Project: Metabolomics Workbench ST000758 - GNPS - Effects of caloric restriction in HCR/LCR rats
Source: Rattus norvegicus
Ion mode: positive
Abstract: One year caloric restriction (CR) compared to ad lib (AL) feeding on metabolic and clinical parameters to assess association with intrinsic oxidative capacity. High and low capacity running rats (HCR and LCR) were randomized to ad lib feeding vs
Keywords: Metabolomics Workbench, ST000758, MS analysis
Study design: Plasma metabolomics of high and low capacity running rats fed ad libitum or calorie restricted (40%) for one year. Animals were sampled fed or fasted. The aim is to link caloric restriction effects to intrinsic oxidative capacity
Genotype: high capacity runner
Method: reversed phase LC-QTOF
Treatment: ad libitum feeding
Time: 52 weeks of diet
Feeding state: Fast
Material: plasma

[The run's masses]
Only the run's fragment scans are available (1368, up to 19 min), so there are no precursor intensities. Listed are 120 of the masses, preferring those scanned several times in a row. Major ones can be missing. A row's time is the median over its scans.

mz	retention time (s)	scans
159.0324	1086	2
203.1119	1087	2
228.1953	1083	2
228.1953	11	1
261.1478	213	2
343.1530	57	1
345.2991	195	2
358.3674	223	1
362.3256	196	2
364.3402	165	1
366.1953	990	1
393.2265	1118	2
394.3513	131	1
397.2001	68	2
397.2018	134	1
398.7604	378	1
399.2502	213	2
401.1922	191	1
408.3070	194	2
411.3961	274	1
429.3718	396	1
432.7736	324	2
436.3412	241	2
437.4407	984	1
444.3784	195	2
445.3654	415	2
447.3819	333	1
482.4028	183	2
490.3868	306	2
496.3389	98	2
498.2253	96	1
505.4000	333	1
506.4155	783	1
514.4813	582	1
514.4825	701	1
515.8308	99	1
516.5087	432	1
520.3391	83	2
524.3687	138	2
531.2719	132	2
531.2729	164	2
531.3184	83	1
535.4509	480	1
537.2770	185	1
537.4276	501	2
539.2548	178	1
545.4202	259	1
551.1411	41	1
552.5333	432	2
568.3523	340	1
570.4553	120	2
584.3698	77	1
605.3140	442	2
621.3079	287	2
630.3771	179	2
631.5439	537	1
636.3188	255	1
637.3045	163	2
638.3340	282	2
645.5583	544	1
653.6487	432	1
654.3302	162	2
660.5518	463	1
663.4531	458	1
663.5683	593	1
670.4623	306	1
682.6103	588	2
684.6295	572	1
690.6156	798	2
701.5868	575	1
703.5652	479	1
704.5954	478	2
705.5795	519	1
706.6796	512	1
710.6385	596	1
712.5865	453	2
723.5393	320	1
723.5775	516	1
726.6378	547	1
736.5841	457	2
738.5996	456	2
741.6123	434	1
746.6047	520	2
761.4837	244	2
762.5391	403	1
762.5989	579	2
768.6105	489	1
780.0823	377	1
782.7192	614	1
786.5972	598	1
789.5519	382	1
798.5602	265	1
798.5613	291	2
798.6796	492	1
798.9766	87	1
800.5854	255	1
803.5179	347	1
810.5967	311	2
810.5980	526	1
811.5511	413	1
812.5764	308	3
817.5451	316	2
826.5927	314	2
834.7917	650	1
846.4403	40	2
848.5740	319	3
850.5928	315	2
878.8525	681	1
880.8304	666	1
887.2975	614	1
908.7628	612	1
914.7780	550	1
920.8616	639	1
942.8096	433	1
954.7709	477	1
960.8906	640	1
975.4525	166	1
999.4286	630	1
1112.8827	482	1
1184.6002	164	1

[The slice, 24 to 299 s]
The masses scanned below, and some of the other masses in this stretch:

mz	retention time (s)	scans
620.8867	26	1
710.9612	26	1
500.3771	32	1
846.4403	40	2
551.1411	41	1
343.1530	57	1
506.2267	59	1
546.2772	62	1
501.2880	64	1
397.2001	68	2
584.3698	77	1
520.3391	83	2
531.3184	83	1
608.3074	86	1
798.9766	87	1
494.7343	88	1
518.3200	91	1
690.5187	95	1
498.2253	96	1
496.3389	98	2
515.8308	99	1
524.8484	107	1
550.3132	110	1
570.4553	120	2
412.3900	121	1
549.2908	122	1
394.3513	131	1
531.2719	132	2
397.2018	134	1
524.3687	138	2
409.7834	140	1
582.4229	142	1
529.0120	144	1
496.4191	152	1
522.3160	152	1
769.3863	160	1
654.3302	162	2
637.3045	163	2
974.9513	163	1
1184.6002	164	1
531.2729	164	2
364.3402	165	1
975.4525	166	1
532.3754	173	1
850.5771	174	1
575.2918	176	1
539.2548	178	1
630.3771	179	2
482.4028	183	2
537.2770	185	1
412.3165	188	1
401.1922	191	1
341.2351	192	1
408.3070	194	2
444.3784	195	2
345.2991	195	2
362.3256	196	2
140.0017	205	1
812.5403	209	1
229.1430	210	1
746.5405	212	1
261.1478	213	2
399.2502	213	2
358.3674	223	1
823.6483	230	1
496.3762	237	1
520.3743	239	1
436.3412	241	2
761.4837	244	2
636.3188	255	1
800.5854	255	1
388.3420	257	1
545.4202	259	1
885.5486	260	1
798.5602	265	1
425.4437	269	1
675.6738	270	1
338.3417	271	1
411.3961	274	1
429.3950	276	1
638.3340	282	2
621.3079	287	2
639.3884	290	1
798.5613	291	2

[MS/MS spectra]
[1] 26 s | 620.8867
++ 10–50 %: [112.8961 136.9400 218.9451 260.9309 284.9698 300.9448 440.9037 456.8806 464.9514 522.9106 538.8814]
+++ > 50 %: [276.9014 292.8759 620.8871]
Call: Likely inorganic or metal-containing ion. (p = 0.80)

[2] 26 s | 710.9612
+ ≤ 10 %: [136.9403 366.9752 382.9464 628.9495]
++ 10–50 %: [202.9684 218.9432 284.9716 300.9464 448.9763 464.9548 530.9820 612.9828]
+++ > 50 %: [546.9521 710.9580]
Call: Probably not a sample metabolite as such: salt cluster ion, C14H24O18PNa7K+. (p = 0.92)

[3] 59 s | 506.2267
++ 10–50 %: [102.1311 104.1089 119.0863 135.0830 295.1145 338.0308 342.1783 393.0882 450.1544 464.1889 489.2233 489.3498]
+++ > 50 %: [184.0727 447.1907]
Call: Fragments with one fitting formula: 119.0863 C9H11+.

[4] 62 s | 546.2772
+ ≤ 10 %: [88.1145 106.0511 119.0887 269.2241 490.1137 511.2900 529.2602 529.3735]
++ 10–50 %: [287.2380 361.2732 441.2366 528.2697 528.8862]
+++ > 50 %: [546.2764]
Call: Losses from the precursor: H2O to 528.2697.

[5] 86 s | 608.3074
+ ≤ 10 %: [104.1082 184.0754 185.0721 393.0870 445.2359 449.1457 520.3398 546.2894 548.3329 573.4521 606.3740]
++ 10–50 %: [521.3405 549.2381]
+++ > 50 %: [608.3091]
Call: A weak lead: LPC 22:5, C30H52NO7P, [M+K]+. (p = 0.59).
Assigned peaks:
- 104.1082 C5H14NO+
- 184.0754 C12H10NO+
- 393.0870 C17H23KO6P+
- 521.3405 C30H50O5P+
- 546.2894 C29H48KO5P+•
- 549.2381 C27H43KO7P+
- 608.3091 C30H52KNO7P+ precursor

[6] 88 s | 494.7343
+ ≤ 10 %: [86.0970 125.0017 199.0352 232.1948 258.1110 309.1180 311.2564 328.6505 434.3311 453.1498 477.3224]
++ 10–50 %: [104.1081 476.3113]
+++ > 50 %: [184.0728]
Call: Fragments with one fitting formula: 104.1081 C5H14NO+, 86.0970 C5H12N+. Commonly read as 104.1081 (choline), though other structures fit.

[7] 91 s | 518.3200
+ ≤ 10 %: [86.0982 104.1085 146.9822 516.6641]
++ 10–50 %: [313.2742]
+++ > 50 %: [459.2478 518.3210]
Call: Ion formula C24H50NNaO7P+; adduct and structure open. (p = 1.00). Class: Glycerophospholipids.
Assigned peaks:
- 104.1085 C5H14NO+
- 146.9822 C2H5NaO4P+
- 313.2742 C19H37O3+
- 459.2478 C21H41NaO7P+
- 518.3210 C24H50NNaO7P+ precursor

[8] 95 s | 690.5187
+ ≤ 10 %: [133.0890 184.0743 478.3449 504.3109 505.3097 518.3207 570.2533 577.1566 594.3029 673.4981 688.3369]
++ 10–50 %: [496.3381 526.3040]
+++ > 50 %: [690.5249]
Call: Losses from the precursor: NH3 to 673.4981.

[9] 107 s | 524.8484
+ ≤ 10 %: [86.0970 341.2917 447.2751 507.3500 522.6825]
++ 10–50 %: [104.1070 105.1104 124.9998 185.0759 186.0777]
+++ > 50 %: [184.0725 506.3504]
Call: Fragments with one fitting formula: 104.1070 C5H14NO+, 86.0970 C5H12N+. Commonly read as 104.1070 (choline), though other structures fit.

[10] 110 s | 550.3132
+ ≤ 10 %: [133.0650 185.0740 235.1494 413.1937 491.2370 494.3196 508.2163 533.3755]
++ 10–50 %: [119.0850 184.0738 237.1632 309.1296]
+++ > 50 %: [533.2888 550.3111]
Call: Formula only (level 4): ion C23H45ClN7O6+; adduct uncertain.
Assigned peaks:
- 119.0850 C9H11+
- 133.0650 C9H9O+
- 185.0740 C10H14ClO+
- 235.1494 C18H19+
- 413.1937 C14H30ClN6O6+
- 491.2370 C20H36ClN6O6+
- 494.3196 C21H45ClN7O4+
- 533.2888 C23H42ClN6O6+
- 550.3111 C23H45ClN7O6+ precursor

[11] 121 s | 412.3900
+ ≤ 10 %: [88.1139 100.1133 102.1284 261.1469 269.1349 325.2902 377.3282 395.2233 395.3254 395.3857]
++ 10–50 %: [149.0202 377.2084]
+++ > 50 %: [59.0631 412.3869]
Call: Fragments with one fitting formula: 102.1284 C6H16N+, 100.1133 C6H14N+.

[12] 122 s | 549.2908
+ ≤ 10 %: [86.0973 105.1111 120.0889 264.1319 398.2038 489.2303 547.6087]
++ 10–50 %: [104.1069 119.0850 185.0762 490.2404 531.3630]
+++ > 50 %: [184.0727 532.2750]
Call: Fragments with one fitting formula: 104.1069 C5H14NO+, 86.0973 C5H12N+. Commonly read as 104.1069 (choline), though other structures fit.

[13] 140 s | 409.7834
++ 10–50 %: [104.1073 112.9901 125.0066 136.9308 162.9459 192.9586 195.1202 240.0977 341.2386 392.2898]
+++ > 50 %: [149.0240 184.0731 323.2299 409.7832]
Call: Fragments with one fitting formula: 104.1073 C5H14NO+. Commonly read as 104.1073 (choline), though other structures fit.

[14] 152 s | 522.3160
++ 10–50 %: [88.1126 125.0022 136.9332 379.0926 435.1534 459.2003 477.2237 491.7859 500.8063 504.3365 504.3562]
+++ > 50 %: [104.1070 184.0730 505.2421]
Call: Likely the lipid PC 17:1 (C25H48NO8P, [M+H]+).

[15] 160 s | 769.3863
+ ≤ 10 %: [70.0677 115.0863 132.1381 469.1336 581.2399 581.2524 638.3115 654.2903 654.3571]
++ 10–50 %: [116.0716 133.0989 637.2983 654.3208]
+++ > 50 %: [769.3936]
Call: Fragments with one fitting formula: 132.1381 C7H18NO+, 116.0716 C5H10NO2+, 115.0863 C5H11N2O+.

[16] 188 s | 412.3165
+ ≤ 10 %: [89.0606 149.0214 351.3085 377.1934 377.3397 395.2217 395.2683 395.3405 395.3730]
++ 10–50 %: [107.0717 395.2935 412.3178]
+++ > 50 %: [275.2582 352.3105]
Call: Ion C22H42N3O4+; neutral C22H41N3O4, RDBE 4; structure open.
Assigned peaks:
- 107.0717 C4H11O3+
- 275.2582 C16H35O3+
- 395.2935 C22H39N2O4+
- 412.3178 C22H42N3O4+ precursor

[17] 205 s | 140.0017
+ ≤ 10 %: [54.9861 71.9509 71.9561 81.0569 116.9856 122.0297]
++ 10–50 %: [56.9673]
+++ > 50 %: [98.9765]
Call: Likely inorganic or metal-containing ion. (p = 0.80)

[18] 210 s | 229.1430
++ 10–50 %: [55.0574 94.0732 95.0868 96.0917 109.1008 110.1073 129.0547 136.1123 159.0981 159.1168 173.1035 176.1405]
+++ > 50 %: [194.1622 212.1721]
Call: Best ion formula, uncertain: C12H21O4+. This spectrum alone may not be enough to confirm it.

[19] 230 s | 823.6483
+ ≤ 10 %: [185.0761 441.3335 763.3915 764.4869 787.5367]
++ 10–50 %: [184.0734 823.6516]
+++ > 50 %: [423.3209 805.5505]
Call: Best ion formula, uncertain: C54H88NaO4+. This scan alone may not settle the call.

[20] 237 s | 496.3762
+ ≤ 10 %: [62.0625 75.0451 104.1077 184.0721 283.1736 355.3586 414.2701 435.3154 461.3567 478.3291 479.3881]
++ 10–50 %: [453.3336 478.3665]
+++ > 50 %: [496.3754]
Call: Ion formula C25H55NO6P+; adduct and structure open. (p = 0.93). Class: Glycerophospholipids.
Assigned peaks:
- 75.0451 C3H7O2+
- 104.1077 C5H14NO+
- 355.3586 C23H47O2+
- 453.3336 C23H50O6P+
- 478.3665 C25H53NO5P+
- 496.3754 C25H55NO6P+ precursor

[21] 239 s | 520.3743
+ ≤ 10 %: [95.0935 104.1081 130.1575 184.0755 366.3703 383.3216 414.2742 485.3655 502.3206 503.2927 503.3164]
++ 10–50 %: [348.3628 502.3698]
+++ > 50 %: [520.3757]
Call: Best ion formula, uncertain: C27H55NO6P+. (p = 0.80). Class: Glycerophospholipids.
Assigned peaks:
- 104.1081 C5H14NO+
- 184.0755 C12H10NO+
- 348.3628 C24H46N+
- 383.3216 C26H41NO+•
- 502.3698 C27H53NO5P+
- 520.3757 C27H55NO6P+ precursor

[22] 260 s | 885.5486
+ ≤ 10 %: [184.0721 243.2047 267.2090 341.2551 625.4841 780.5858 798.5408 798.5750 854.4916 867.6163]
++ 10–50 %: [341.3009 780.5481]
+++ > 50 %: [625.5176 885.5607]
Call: Likely the lipid PI 38:5 (C47H81O13P, [M+H]+). (p = 0.86).
Assigned peaks:
- 267.2090 C13H32O3P+
- 885.5607 C47H82O13P+ precursor

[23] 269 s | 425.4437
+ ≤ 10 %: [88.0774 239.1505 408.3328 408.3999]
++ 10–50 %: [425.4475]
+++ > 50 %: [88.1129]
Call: Fragments with one fitting formula: 88.1129 C5H14N+. Candidate ion formulas, none certain: C27H57N2O+, score 0.19.

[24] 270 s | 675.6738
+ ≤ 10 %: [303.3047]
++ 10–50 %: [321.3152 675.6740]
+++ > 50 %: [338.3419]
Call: Ion formula C44H87N2O2+; adduct and structure open. (p = 0.98). Class: Fatty Acyls.
Assigned peaks:
- 303.3047 C22H39+
- 321.3152 C22H41O+
- 338.3419 C22H44NO+
- 675.6740 C44H87N2O2+ precursor

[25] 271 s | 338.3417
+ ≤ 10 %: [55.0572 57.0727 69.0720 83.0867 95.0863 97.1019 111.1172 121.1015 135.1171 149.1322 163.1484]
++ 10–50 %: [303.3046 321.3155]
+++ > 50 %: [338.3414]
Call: C22H43NO, seen as [M+H]+: FA 22:1 amide. Belongs to fatty acid amide.
Assigned peaks:
- 83.0867 C6H11+
- 95.0863 C7H11+
- 97.1019 C7H13+
- 111.1172 C8H15+
- 121.1015 C9H13+
- 135.1171 C10H15+
- 149.1322 C11H17+
- 163.1484 C12H19+
- 303.3046 C22H39+
- 321.3155 C22H41O+
- 338.3414 C22H44NO+ precursor

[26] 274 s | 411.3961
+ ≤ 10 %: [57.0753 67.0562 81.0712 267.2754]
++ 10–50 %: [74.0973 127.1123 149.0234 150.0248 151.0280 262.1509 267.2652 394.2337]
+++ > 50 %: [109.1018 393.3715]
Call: Fragments with one fitting formula: 109.1018 C8H13+, 81.0712 C6H9+, 74.0973 C4H12N+.

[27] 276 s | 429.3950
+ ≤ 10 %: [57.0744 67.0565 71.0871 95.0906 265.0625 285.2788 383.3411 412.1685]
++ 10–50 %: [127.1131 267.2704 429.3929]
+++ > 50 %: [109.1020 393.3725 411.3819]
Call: C26H53O4+; most likely C26H52O4 as [M+H]+. No structure assigned. (p = 0.99).
Assigned peaks:
- 109.1020 C8H13+
- 127.1131 C8H15O+
- 267.2704 C18H35O+
- 393.3725 C26H49O2+
- 411.3819 C26H51O3+
- 429.3929 C26H53O4+ precursor

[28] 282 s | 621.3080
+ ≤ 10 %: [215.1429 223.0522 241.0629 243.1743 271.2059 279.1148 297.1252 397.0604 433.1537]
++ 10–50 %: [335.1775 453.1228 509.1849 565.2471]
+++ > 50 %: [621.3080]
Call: C33H51O7P2+; most likely C33H50O7P2 as [M+H]+. No structure assigned. (p = 0.95). Class: Benzene and substituted derivatives.
Assigned peaks:
- 215.1429 C15H19O+
- 223.0522 C11H12O3P+
- 271.2059 C19H27O+
- 397.0604 C17H19O7P2+
- 433.1537 C19H31O7P2+
- 453.1228 C21H27O7P2+
- 509.1849 C25H35O7P2+
- 565.2471 C29H43O7P2+
- 621.3080 C33H51O7P2+ precursor

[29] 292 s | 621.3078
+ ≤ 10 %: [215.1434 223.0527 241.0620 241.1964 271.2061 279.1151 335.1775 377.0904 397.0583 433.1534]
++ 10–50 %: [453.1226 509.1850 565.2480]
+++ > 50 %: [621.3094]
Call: C33H51O7P2+; most likely C33H50O7P2 as [M+H]+. No structure assigned. (p = 0.94). Class: Benzene and substituted derivatives.
Assigned peaks:
- 215.1434 C15H19O+
- 223.0527 C11H12O3P+
- 271.2061 C19H27O+
- 279.1151 C15H20O3P+
- 397.0583 C17H19O7P2+
- 433.1534 C19H31O7P2+
- 453.1226 C21H27O7P2+
- 509.1850 C25H35O7P2+
- 565.2480 C29H43O7P2+
- 621.3094 C33H51O7P2+ precursor

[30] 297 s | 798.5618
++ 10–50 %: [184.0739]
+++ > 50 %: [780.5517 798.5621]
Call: C44H81NO9P+; most likely C44H80NO9P as [M+H]+. No structure assigned. (p = 0.90). Class: Glycerophospholipids.
Assigned peaks:
- 184.0739 C5H15NO4P+
- 780.5517 C44H79NO8P+
- 798.5621 C44H81NO9P+ precursor

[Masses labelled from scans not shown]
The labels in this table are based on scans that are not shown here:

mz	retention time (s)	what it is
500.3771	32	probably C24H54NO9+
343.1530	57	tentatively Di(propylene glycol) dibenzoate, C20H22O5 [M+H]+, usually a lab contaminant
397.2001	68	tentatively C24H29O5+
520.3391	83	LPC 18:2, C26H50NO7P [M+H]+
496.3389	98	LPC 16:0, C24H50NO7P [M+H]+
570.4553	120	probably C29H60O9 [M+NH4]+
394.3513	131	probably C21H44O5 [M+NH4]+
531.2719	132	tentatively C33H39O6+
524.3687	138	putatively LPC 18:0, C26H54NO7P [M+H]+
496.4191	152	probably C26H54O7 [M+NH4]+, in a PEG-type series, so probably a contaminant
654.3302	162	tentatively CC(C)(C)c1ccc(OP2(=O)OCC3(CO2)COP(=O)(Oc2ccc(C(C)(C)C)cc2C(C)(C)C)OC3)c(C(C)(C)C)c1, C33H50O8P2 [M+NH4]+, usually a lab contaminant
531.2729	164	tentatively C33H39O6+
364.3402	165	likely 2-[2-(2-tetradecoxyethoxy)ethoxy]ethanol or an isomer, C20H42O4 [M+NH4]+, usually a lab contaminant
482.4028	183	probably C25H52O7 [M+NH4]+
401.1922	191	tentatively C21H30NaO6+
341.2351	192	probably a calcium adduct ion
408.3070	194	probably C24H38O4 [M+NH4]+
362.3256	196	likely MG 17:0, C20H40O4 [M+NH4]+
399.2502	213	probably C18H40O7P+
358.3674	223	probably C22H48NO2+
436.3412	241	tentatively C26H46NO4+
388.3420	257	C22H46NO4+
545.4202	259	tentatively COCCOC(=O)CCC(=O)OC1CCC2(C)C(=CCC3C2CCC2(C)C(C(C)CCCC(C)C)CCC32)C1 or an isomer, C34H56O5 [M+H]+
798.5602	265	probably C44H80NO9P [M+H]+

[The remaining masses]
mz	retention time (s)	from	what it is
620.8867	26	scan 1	probably an inorganic or metal-containing ion
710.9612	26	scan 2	probably a salt cluster ion
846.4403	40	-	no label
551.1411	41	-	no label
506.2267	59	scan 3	no label
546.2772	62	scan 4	no label
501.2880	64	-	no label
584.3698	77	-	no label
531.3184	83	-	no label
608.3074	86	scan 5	tentatively LPC 22:5, C30H52NO7P [M+K]+
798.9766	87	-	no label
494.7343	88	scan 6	no label
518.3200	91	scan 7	C24H50NNaO7P+
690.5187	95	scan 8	no label
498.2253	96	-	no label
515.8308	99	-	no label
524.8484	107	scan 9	no label
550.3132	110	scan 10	C23H45ClN7O6+
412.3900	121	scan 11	no label
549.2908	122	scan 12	no label
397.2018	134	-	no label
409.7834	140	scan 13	no label
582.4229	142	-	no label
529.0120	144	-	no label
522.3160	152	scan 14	likely PC 17:1, C25H48NO8P [M+H]+
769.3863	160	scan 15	no label
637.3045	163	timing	probably [M+H]+ of the molecule that gives 654.3302 (C33H50O8P2), usually a lab contaminant
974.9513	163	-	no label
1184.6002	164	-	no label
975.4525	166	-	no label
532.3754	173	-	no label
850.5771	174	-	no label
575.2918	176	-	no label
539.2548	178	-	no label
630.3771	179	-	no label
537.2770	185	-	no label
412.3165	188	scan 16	C22H42N3O4+
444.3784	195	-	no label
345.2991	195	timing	probably [M+H]+ of the molecule that gives 362.3256 (likely MG 17:0)
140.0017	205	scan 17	probably an inorganic or metal-containing ion
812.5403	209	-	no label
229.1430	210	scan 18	tentatively C12H21O4+
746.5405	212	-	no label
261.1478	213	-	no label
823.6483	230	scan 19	tentatively C54H88NaO4+
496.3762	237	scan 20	C25H55NO6P+
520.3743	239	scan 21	tentatively C27H55NO6P+
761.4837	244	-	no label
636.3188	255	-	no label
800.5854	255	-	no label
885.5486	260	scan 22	likely PI 38:5, C47H81O13P [M+H]+
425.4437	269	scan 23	no label
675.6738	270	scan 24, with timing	probably [2M+H]+ of the molecule that gives 338.3417 (putatively FA 22:1 amide), usually a lab contaminant
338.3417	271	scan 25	putatively FA 22:1 amide, C22H43NO [M+H]+, usually a lab contaminant
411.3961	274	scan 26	no label
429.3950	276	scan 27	probably C26H52O4 [M+H]+
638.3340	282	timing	probably [M+NH4]+ of the molecule that gives 621.3079 (C33H50O7P2)
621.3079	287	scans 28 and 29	probably C33H50O7P2 [M+H]+
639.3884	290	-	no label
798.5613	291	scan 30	probably C44H80NO9P [M+H]+

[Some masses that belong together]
- At 162 s, 2 masses probably come from one molecule, tentatively CC(C)(C)c1ccc(OP2(=O)OCC3(CO2)COP(=O)(Oc2ccc(C(C)(C)C)cc2C(C)(C)C)OC3)c(C(C)(C)C)c1 (C33H50O8P2), usually a lab contaminant: 654.3302 [M+NH4]+ and 637.3045 [M+H]+.
- At 196 s, 2 masses probably come from one molecule, likely MG 17:0 (C20H40O4): 362.3256 [M+NH4]+ and 345.2991 [M+H]+.
- At 271 s, 2 masses probably come from one molecule, putatively FA 22:1 amide (C22H43NO), usually a lab contaminant: 338.3417 [M+H]+ and 675.6738 [2M+H]+.
- At 287 s, 2 masses probably come from one molecule, C33H50O7P2: 621.3079 [M+H]+ and 638.3340 [M+NH4]+.